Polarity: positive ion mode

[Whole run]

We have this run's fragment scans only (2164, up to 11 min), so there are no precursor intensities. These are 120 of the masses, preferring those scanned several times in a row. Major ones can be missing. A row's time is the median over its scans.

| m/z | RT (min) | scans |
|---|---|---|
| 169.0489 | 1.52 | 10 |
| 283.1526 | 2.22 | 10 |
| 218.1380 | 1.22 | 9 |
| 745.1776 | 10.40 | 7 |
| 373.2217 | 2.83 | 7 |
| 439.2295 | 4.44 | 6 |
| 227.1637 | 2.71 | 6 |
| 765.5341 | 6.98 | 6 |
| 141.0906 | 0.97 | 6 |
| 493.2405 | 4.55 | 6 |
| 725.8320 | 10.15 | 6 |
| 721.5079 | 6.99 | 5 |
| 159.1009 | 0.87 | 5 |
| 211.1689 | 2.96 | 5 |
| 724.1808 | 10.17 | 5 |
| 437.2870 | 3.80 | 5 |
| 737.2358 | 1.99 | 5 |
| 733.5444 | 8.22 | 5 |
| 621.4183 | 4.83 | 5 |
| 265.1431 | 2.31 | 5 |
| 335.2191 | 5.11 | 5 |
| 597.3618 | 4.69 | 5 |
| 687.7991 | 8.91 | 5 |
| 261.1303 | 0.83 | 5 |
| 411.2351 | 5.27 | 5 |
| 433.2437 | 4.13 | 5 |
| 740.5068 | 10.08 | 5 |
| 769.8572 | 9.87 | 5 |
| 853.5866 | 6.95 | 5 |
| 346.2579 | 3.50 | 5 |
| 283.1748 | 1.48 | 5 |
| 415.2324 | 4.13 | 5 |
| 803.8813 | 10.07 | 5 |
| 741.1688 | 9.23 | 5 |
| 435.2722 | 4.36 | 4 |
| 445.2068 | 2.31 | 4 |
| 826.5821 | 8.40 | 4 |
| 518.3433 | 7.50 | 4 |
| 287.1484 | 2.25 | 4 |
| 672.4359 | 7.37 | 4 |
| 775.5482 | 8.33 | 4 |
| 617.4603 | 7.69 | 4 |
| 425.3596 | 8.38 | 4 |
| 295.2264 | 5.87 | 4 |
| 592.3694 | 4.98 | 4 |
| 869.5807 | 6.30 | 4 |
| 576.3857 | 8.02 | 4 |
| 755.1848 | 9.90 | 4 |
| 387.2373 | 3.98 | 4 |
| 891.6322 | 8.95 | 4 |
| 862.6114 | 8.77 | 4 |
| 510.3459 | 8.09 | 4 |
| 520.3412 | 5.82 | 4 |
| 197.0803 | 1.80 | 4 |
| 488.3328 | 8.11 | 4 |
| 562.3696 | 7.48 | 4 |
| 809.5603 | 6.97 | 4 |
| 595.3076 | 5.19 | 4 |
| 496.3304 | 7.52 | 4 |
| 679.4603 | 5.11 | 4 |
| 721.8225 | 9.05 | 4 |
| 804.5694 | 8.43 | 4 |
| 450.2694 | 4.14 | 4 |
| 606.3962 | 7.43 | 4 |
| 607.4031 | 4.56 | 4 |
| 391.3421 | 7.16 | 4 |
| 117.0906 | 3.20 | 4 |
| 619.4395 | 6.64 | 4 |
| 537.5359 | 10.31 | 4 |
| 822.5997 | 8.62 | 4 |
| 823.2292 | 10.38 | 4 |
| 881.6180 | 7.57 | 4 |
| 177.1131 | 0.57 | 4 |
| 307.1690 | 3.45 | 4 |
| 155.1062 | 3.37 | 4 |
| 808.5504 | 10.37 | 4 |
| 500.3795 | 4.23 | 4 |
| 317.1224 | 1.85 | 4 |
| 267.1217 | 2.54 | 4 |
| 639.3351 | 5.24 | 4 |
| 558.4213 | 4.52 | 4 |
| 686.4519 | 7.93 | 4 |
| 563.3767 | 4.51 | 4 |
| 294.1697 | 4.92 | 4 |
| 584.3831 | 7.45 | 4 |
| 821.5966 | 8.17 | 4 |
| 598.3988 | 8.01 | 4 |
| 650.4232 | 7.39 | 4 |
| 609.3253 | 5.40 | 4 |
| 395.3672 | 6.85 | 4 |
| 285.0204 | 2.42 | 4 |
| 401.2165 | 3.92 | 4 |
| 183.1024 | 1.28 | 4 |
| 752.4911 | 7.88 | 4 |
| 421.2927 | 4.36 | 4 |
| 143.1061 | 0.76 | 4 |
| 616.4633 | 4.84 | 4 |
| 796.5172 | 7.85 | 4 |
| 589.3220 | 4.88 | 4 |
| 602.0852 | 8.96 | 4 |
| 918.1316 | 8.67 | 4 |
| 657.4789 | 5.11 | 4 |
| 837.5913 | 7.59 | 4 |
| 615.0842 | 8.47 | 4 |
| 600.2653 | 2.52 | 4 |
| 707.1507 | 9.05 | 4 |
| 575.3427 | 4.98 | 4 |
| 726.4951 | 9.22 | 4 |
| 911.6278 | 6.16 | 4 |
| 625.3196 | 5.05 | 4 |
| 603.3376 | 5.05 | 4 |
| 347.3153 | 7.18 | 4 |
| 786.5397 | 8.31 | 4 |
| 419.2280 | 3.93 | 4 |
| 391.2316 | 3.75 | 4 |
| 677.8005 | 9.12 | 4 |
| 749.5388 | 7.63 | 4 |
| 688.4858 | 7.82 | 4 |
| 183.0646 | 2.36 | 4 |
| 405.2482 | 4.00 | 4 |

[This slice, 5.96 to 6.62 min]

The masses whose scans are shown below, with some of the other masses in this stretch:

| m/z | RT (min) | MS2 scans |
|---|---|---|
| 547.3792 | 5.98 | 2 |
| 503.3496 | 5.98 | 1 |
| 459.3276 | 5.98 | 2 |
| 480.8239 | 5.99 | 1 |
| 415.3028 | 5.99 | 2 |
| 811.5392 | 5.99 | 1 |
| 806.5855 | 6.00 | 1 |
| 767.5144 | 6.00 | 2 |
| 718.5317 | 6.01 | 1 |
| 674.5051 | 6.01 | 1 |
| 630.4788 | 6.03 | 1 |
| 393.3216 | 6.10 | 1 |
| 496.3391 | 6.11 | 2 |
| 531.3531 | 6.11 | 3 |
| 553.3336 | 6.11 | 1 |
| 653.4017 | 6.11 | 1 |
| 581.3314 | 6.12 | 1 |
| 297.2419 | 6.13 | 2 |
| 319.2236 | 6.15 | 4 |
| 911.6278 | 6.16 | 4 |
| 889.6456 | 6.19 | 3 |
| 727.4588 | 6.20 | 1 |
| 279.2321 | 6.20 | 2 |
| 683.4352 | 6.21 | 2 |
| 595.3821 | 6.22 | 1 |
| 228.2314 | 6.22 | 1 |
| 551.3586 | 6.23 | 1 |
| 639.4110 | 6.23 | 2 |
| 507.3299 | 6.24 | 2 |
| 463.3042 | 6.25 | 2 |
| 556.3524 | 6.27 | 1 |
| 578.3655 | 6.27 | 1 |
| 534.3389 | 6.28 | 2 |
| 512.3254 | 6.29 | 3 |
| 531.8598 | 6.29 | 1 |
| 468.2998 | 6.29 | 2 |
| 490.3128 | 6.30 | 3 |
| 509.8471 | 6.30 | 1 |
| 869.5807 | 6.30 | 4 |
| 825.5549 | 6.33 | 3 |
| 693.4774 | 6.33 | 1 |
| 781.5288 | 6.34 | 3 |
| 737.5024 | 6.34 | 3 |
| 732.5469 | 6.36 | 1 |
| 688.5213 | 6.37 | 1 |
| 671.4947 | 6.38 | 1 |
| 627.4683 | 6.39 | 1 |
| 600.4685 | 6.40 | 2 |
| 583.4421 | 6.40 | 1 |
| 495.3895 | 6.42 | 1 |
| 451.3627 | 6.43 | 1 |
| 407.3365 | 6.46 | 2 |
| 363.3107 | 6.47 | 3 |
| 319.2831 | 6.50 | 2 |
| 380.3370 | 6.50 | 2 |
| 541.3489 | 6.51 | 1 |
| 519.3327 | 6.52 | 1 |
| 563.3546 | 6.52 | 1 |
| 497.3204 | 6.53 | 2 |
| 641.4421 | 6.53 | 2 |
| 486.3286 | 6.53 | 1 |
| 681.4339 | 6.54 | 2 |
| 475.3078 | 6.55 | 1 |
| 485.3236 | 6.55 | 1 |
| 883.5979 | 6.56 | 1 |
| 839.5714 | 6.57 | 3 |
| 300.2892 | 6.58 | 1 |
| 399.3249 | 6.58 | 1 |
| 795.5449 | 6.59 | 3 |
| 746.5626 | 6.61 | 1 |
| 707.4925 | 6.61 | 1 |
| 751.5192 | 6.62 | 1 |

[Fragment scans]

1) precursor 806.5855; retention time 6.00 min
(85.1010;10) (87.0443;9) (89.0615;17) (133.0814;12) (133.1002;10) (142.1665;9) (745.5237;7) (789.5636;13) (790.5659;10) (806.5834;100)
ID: Small ions: 133.1002 C10H13+, 87.0443 C4H7O2+, 85.1010 C6H13+.

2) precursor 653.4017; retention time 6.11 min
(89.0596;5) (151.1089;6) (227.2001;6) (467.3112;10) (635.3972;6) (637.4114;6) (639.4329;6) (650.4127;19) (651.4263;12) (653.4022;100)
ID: Tentative composition C37H58NaO8+.

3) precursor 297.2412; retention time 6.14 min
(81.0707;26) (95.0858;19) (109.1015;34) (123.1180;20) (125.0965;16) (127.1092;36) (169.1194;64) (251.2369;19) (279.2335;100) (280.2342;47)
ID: Composition C18H33O3+; not identified further. A better scan would help confirm this.

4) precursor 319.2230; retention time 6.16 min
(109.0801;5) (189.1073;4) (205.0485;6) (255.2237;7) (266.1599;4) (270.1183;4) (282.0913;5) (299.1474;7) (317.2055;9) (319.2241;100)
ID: Tentative composition C18H32NaO3+. Another ion of the same compound would help confirm this.

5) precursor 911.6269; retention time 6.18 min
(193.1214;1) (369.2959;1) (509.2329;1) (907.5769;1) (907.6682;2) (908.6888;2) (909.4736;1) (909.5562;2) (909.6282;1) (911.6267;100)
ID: Tentative composition C45H92NaO16+. Another ion of the same compound would help confirm this.

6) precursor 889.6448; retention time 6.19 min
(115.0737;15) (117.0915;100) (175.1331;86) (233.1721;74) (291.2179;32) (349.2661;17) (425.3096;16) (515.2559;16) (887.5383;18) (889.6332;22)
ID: [M+H]+ of C45H92O16, probably CC(O)COC(C)COC(C)COC(C)COC(C)COC(C)COC(C)COC(C)COC(C)COC(C)COC(C)COC(C)COC(C)COC(C)COC(C)CO.

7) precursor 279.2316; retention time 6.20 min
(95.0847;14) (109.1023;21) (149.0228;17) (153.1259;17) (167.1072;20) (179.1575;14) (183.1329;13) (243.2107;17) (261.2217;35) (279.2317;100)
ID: Composition C18H31O2+; not identified further.

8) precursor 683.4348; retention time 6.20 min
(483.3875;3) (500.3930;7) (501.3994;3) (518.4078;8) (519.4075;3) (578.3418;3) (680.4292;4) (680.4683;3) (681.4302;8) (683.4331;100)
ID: Tentative composition C37H63O11+. A better scan would help confirm this.

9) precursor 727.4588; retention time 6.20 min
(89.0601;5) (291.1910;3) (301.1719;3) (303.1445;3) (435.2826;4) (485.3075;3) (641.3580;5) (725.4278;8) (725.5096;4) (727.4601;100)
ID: Tentative composition C39H67O12+. A better scan would help confirm this.

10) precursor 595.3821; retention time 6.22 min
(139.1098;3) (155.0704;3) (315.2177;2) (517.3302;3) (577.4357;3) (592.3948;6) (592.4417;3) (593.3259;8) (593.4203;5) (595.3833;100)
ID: Tentative composition C33H55O9+. A better scan would help confirm this.

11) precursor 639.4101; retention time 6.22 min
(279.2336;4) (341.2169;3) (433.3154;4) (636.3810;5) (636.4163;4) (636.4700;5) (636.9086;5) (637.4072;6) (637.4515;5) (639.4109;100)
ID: Tentative composition C35H59O10+. A better scan would help confirm this.

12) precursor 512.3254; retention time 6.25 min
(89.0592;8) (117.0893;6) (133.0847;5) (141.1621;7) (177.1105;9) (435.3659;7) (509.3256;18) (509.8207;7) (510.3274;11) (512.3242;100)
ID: Small ions: 89.0592 C4H9O2+. Possible markers: 89.0592 (polyethylene glycol unit).

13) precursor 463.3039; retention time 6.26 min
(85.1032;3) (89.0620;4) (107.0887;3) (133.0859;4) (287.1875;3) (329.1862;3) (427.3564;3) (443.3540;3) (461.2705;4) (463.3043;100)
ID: Tentative composition C25H44NaO6+. Another ion of the same compound would help confirm this.

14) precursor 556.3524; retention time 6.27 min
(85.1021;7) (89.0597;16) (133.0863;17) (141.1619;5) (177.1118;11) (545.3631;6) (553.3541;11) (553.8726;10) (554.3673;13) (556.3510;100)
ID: Small ions: 89.0597 C4H9O2+. Possible markers: 89.0597 (polyethylene glycol unit).

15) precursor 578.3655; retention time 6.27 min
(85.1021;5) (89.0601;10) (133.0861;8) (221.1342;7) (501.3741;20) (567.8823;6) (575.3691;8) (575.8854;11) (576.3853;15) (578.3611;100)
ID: Small ions: 133.0861 C6H13O3+, 89.0601 C4H9O2+. Possible markers: 133.0861 (polyethylene glycol unit), 89.0601 (polyethylene glycol unit).

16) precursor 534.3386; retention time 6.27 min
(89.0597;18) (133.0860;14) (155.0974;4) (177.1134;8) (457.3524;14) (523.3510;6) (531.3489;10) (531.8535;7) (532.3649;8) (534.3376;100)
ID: Small ions: 133.0860 C6H13O3+, 89.0597 C4H9O2+. Possible markers: 133.0860 (polyethylene glycol unit), 89.0597 (polyethylene glycol unit).

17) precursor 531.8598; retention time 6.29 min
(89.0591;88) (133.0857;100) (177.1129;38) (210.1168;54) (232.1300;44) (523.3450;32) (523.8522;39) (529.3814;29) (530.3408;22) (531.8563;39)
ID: Small ions: 133.0857 C6H13O3+, 89.0591 C4H9O2+. Possible markers: 133.0857 (polyethylene glycol unit), 89.0591 (polyethylene glycol unit).

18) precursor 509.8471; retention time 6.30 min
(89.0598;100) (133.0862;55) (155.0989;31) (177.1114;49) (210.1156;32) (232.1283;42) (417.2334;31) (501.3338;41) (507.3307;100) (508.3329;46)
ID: Small ions: 133.0862 C6H13O3+, 89.0598 C4H9O2+. Possible markers: 133.0862 (polyethylene glycol unit), 89.0598 (polyethylene glycol unit).

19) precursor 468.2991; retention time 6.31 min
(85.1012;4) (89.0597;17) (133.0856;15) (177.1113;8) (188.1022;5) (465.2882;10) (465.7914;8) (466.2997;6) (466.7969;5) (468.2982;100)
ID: Small ions: 133.0856 C6H13O3+, 89.0597 C4H9O2+, 85.1012 C6H13+. Possible markers: 133.0856 (polyethylene glycol unit), 89.0597 (polyethylene glycol unit).

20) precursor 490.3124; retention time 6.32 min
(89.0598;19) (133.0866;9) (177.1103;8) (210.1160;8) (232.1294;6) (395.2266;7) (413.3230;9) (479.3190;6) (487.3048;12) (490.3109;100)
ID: Small ions: 89.0598 C4H9O2+. Possible markers: 89.0598 (polyethylene glycol unit).

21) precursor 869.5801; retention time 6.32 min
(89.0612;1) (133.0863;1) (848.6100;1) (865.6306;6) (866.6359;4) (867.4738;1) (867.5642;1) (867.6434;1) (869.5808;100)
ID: Tentative composition C42H86NaO16+. Another ion of the same compound would help confirm this.

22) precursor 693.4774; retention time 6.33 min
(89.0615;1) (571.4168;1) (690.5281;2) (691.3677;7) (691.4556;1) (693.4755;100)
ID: Tentative composition C34H70NaO12+. Another ion of the same compound would help confirm this.

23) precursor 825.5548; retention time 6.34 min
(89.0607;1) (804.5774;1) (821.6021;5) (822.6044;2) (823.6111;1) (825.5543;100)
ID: Tentative composition C40H82NaO15+. Another ion of the same compound would help confirm this.

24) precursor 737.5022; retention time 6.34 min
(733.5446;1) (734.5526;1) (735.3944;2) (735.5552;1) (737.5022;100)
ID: Tentative composition C36H74NaO13+. A better scan would help confirm this.

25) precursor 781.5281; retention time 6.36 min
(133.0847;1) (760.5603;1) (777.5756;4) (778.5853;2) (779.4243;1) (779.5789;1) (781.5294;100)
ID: Tentative composition C38H78NaO14+. Another ion of the same compound would help confirm this.

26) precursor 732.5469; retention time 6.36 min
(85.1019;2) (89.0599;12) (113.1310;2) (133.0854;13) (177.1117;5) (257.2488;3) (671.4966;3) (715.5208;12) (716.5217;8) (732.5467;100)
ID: [M+NH4]+ of C36H74O13; a weak lead is CCCCCCCCCCCCOCCOCCOCCOCCOCCOCCOCCOCCOCCOCCOCCOCCO or something close to it. Class: Organooxygen compounds.
Candidates for C36H74O13 [M+NH4]+, with the chance of each:
- CCCCCCCCCCCCOCCOCCOCCOCCOCCOCCOCCOCCOCCOCCOCCOCCO, p=42%
- other, p=58%
Peak formulas, by exact mass:
- 85.1019 C6H13+
- 89.0599 C4H9O2+
- 133.0854 C6H13O3+
- 177.1117 C8H17O4+
- 715.5208 C36H75O13+ loss of NH3
- 732.5467 C36H78NO13+ precursor

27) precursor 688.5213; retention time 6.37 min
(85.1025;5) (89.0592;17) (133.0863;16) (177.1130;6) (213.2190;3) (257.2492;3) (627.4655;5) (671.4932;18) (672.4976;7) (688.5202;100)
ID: [M+NH4]+ of C34H70O12; a weak lead is CCCCCCCCCCCCOCCOCCOCCOCCOCCOCCOCCOCCOCCOCCOCCO or something close to it. A better scan would help confirm this.
Candidates for C34H70O12 [M+NH4]+, with the chance of each:
- CCCCCCCCCCCCOCCOCCOCCOCCOCCOCCOCCOCCOCCOCCOCCO, p=34%
- CCCCCCCCCOCCOCCOCCOCCOCCOCCOCCOCCOCCOCCOCCOCCC, p=10%
- other, p=56%
Peak formulas, by exact mass:
- 89.0592 C4H9O2+
- 133.0863 C6H13O3+
- 627.4655 C32H67O11+ loss of C2H7NO
- 671.4932 C34H71O12+ loss of NH3
- 688.5202 C34H74NO12+ precursor

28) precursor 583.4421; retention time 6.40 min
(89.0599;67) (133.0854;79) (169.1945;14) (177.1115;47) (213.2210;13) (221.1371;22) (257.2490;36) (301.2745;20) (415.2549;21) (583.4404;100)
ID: [M+H]+ of C30H62O10; a weak lead is Polidocanol, CCCCCCCCCCCCOCCOCCOCCOCCOCCOCCOCCOCCOCCO or something close to it. Class: Organooxygen compounds.
Peak formulas, by exact mass:
- 89.0599 C4H9O2+
- 133.0854 C6H13O3+
- 169.1945 C12H25+
- 177.1115 C8H17O4+
- 213.2210 C14H29O+
- 221.1371 C10H21O5+
- 583.4404 C30H63O10+ precursor

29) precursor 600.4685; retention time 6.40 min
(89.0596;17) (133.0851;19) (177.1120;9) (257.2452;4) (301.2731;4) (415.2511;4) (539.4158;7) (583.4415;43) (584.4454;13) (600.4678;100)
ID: Elutes with scan 28, and the two masses fit one molecule, C30H62O10, as [M+H]+ there and [M+NH4]+ here. [M+NH4]+ of C30H62O10; a weak lead is Polidocanol, CCCCCCCCCCCCOCCOCCOCCOCCOCCOCCOCCOCCOCCO or something close to it.
Peak formulas, by exact mass:
- 89.0596 C4H9O2+
- 133.0851 C6H13O3+
- 177.1120 C8H17O4+
- 301.2731 C18H37O3+
- 415.2511 C18H39O10+ loss of C12H27N
- 539.4158 C28H59O9+ loss of C2H7NO
- 583.4415 C30H63O10+ loss of NH3
- 600.4678 C30H66NO10+ precursor

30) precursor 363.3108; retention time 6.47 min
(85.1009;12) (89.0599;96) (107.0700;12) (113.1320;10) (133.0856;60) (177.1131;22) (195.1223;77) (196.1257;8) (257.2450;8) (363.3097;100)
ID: [M+H]+ of C20H42O5; a weak lead is 3,6,9,12-Tetraoxatetracosan-1-ol, CCCCCCCCCCCCOCCOCCOCCOCCO or something close to it. Class: Organooxygen compounds.
Candidates for C20H42O5 [M+H]+, with the chance of each:
- 3,6,9,12-Tetraoxatetracosan-1-ol, CCCCCCCCCCCCOCCOCCOCCOCCO, p=41%
- other, p=59%
Peak formulas, by exact mass:
- 85.1009 C6H13+
- 107.0700 C4H11O3+
- 113.1320 C8H17+
- 195.1223 C8H19O5+ loss of C12H24
- 363.3097 C20H43O5+ precursor

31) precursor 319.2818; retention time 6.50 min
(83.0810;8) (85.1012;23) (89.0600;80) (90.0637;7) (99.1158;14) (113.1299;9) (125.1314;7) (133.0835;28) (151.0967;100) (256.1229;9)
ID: Small ions: 99.1158 C7H15+, 89.0600 C4H9O2+, 85.1012 C6H13+. Possible markers: 89.0600 (polyethylene glycol unit).

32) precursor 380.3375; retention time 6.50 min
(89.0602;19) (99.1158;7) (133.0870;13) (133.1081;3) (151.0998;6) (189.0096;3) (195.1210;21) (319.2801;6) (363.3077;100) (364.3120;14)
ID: Appears at about the same time as scan 30, and the two masses fit one molecule, C20H42O5, as [M+H]+ there and [M+NH4]+ here. [M+NH4]+ of C20H42O5; a weak lead is 3,6,9,12-Tetraoxatetracosan-1-ol, CCCCCCCCCCCCOCCOCCOCCOCCO or something close to it. Class: Organooxygen compounds. A better scan would help confirm this.
Peak formulas, by exact mass:
- 99.1158 C7H15+
- 363.3077 C20H43O5+ loss of NH3

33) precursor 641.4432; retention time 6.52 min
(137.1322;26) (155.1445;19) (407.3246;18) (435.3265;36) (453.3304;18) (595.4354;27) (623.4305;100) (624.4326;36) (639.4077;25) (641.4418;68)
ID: Tentative composition C39H61O7+. A better scan would help confirm this.
Peak formulas, by exact mass:
- 137.1322 C10H17+
- 595.4354 C38H59O5+ loss of CH2O2
- 623.4305 C39H59O6+ loss of H2O
- 641.4418 C39H61O7+ precursor

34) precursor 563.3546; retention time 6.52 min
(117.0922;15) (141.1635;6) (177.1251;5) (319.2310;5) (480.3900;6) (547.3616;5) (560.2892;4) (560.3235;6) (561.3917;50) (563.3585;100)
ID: Small ions: 141.1635 C10H21+.

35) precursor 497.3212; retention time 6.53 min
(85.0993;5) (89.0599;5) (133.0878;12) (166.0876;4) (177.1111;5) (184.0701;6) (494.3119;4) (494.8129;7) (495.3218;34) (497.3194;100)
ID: Small ions: 89.0599 C4H9O2+.

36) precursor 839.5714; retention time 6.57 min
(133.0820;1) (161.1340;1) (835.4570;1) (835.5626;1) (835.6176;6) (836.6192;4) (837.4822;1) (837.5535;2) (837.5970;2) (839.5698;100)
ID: Tentative composition C41H84NaO15+. Another ion of the same compound would help confirm this.

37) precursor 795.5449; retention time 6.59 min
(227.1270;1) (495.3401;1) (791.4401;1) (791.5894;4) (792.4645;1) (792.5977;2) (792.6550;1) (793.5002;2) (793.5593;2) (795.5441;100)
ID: Tentative composition C39H80NaO14+. Another ion of the same compound would help confirm this.

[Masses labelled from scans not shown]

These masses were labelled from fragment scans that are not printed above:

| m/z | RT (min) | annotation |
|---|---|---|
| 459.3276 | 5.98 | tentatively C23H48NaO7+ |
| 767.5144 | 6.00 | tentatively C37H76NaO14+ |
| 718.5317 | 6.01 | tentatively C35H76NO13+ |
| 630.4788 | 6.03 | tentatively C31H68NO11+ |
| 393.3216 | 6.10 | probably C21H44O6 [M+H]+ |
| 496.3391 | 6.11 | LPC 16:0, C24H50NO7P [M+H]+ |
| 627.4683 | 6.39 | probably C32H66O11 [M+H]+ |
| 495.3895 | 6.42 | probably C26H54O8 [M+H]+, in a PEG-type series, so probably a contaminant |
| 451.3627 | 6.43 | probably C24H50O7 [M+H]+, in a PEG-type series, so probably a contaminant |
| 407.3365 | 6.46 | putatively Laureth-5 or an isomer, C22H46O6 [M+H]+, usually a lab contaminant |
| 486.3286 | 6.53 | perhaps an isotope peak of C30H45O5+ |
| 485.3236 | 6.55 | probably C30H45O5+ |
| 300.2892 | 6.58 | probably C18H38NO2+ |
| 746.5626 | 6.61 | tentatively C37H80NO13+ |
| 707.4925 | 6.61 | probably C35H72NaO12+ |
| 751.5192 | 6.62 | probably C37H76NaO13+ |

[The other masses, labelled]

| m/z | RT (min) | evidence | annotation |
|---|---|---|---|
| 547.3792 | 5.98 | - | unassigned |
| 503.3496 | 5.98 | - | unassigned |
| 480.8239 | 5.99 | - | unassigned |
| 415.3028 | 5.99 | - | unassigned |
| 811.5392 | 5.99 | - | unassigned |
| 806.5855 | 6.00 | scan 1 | unassigned |
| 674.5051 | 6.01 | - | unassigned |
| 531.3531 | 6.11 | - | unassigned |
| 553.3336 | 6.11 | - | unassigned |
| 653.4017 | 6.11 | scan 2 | tentatively C37H58NaO8+ |
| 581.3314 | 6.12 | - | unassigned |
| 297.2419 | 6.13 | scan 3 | probably C18H33O3+ |
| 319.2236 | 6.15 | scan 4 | tentatively C18H32NaO3+ |
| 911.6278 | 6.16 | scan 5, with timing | probably [M+Na]+ of the molecule that gives 889.6456 (C45H92O16), usually a lab contaminant |
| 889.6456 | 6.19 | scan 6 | likely CC(O)COC(C)COC(C)COC(C)COC(C)COC(C)COC(C)COC(C)COC(C)COC(C)COC(C)COC(C)COC(C)COC(C)COC(C)CO, C45H92O16 [M+H]+, usually a lab contaminant |
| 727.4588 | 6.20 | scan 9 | tentatively C39H67O12+ |
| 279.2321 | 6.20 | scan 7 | probably C18H31O2+ |
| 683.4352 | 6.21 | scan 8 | tentatively C37H63O11+ |
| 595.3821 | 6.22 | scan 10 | tentatively C33H55O9+ |
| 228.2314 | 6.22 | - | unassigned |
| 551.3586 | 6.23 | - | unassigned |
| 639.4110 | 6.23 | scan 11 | tentatively C35H59O10+ |
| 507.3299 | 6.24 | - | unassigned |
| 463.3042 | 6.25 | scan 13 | tentatively C25H44NaO6+ |
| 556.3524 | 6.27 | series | probably an ethoxylated polymer, one of a series with steps of C2H4O |
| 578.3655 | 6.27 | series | probably an ethoxylated polymer, one of a series with steps of C2H4O |
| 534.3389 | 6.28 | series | probably an ethoxylated polymer, one of a series with steps of C2H4O |
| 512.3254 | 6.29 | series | probably an ethoxylated polymer, one of a series with steps of C2H4O |
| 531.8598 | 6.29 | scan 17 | unassigned |
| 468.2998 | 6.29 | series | probably an ethoxylated polymer, one of a series with steps of C2H4O |
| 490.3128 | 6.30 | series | probably an ethoxylated polymer, one of a series with steps of C2H4O |
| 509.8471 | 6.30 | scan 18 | unassigned |
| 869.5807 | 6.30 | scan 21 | tentatively C42H86NaO16+, in a PEG-type series, so probably a contaminant |
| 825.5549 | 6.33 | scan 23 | tentatively C40H82NaO15+, in a PEG-type series, so probably a contaminant |
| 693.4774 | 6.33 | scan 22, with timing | probably [M+Na]+ of the molecule that gives 688.5213 (C34H70O12), usually a lab contaminant |
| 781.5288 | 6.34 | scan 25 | tentatively C38H78NaO14+, in a PEG-type series, so probably a contaminant |
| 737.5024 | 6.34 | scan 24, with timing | probably [M+Na]+ of the molecule that gives 732.5469 (C36H74O13), usually a lab contaminant |
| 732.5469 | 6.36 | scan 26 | tentatively CCCCCCCCCCCCOCCOCCOCCOCCOCCOCCOCCOCCOCCOCCOCCOCCO or an isomer, C36H74O13 [M+NH4]+, usually a lab contaminant |
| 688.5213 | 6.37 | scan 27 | tentatively CCCCCCCCCCCCOCCOCCOCCOCCOCCOCCOCCOCCOCCOCCOCCO or an isomer, C34H70O12 [M+NH4]+, usually a lab contaminant |
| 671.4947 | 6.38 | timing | probably [M+H]+ of the molecule that gives 688.5213 (C34H70O12), usually a lab contaminant |
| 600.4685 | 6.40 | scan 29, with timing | probably [M+NH4]+ of the molecule that gives 583.4421 (tentatively Polidocanol or an isomer), usually a lab contaminant |
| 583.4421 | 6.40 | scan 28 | tentatively Polidocanol or an isomer, C30H62O10 [M+H]+, usually a lab contaminant |
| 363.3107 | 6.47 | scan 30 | tentatively 3,6,9,12-Tetraoxatetracosan-1-ol or an isomer, C20H42O5 [M+H]+, usually a lab contaminant |
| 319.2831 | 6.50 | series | probably an ethoxylated polymer, one of a series with steps of C2H4O |
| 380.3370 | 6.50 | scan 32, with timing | probably [M+NH4]+ of the molecule that gives 363.3107 (tentatively 3,6,9,12-Tetraoxatetracosan-1-ol or an isomer), usually a lab contaminant |
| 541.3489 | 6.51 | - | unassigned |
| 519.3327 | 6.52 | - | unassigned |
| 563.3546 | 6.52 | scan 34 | unassigned |
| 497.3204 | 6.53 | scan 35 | unassigned |
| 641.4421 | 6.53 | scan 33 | tentatively C39H61O7+ |
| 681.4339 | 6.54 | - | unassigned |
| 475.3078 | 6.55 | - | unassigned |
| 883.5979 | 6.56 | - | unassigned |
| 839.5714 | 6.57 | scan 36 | tentatively C41H84NaO15+ |
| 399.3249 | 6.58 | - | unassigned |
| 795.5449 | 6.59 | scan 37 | tentatively C39H80NaO14+ |

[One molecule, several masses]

- At 6.19 min, 2 masses probably come from one molecule, likely CC(O)COC(C)COC(C)COC(C)COC(C)COC(C)COC(C)COC(C)COC(C)COC(C)COC(C)COC(C)COC(C)COC(C)COC(C)CO (C45H92O16), usually a lab contaminant: 889.6456 [M+H]+ and 911.6278 [M+Na]+.
- At 6.36 min, 2 masses probably come from one molecule, tentatively CCCCCCCCCCCCOCCOCCOCCOCCOCCOCCOCCOCCOCCOCCOCCOCCO or an isomer (C36H74O13), usually a lab contaminant: 732.5469 [M+NH4]+ and 737.5024 [M+Na]+.
- At 6.37 min, 3 masses probably come from one molecule, tentatively CCCCCCCCCCCCOCCOCCOCCOCCOCCOCCOCCOCCOCCOCCOCCO or an isomer (C34H70O12), usually a lab contaminant: 688.5213 [M+NH4]+, 671.4947 [M+H]+ and 693.4774 [M+Na]+.
- At 6.40 min, 2 masses probably come from one molecule, tentatively Polidocanol or an isomer (C30H62O10), usually a lab contaminant: 583.4421 [M+H]+ and 600.4685 [M+NH4]+.
- At 6.47 min, 2 masses probably come from one molecule, tentatively 3,6,9,12-Tetraoxatetracosan-1-ol or an isomer (C20H42O5), usually a lab contaminant: 363.3107 [M+H]+ and 380.3370 [M+NH4]+.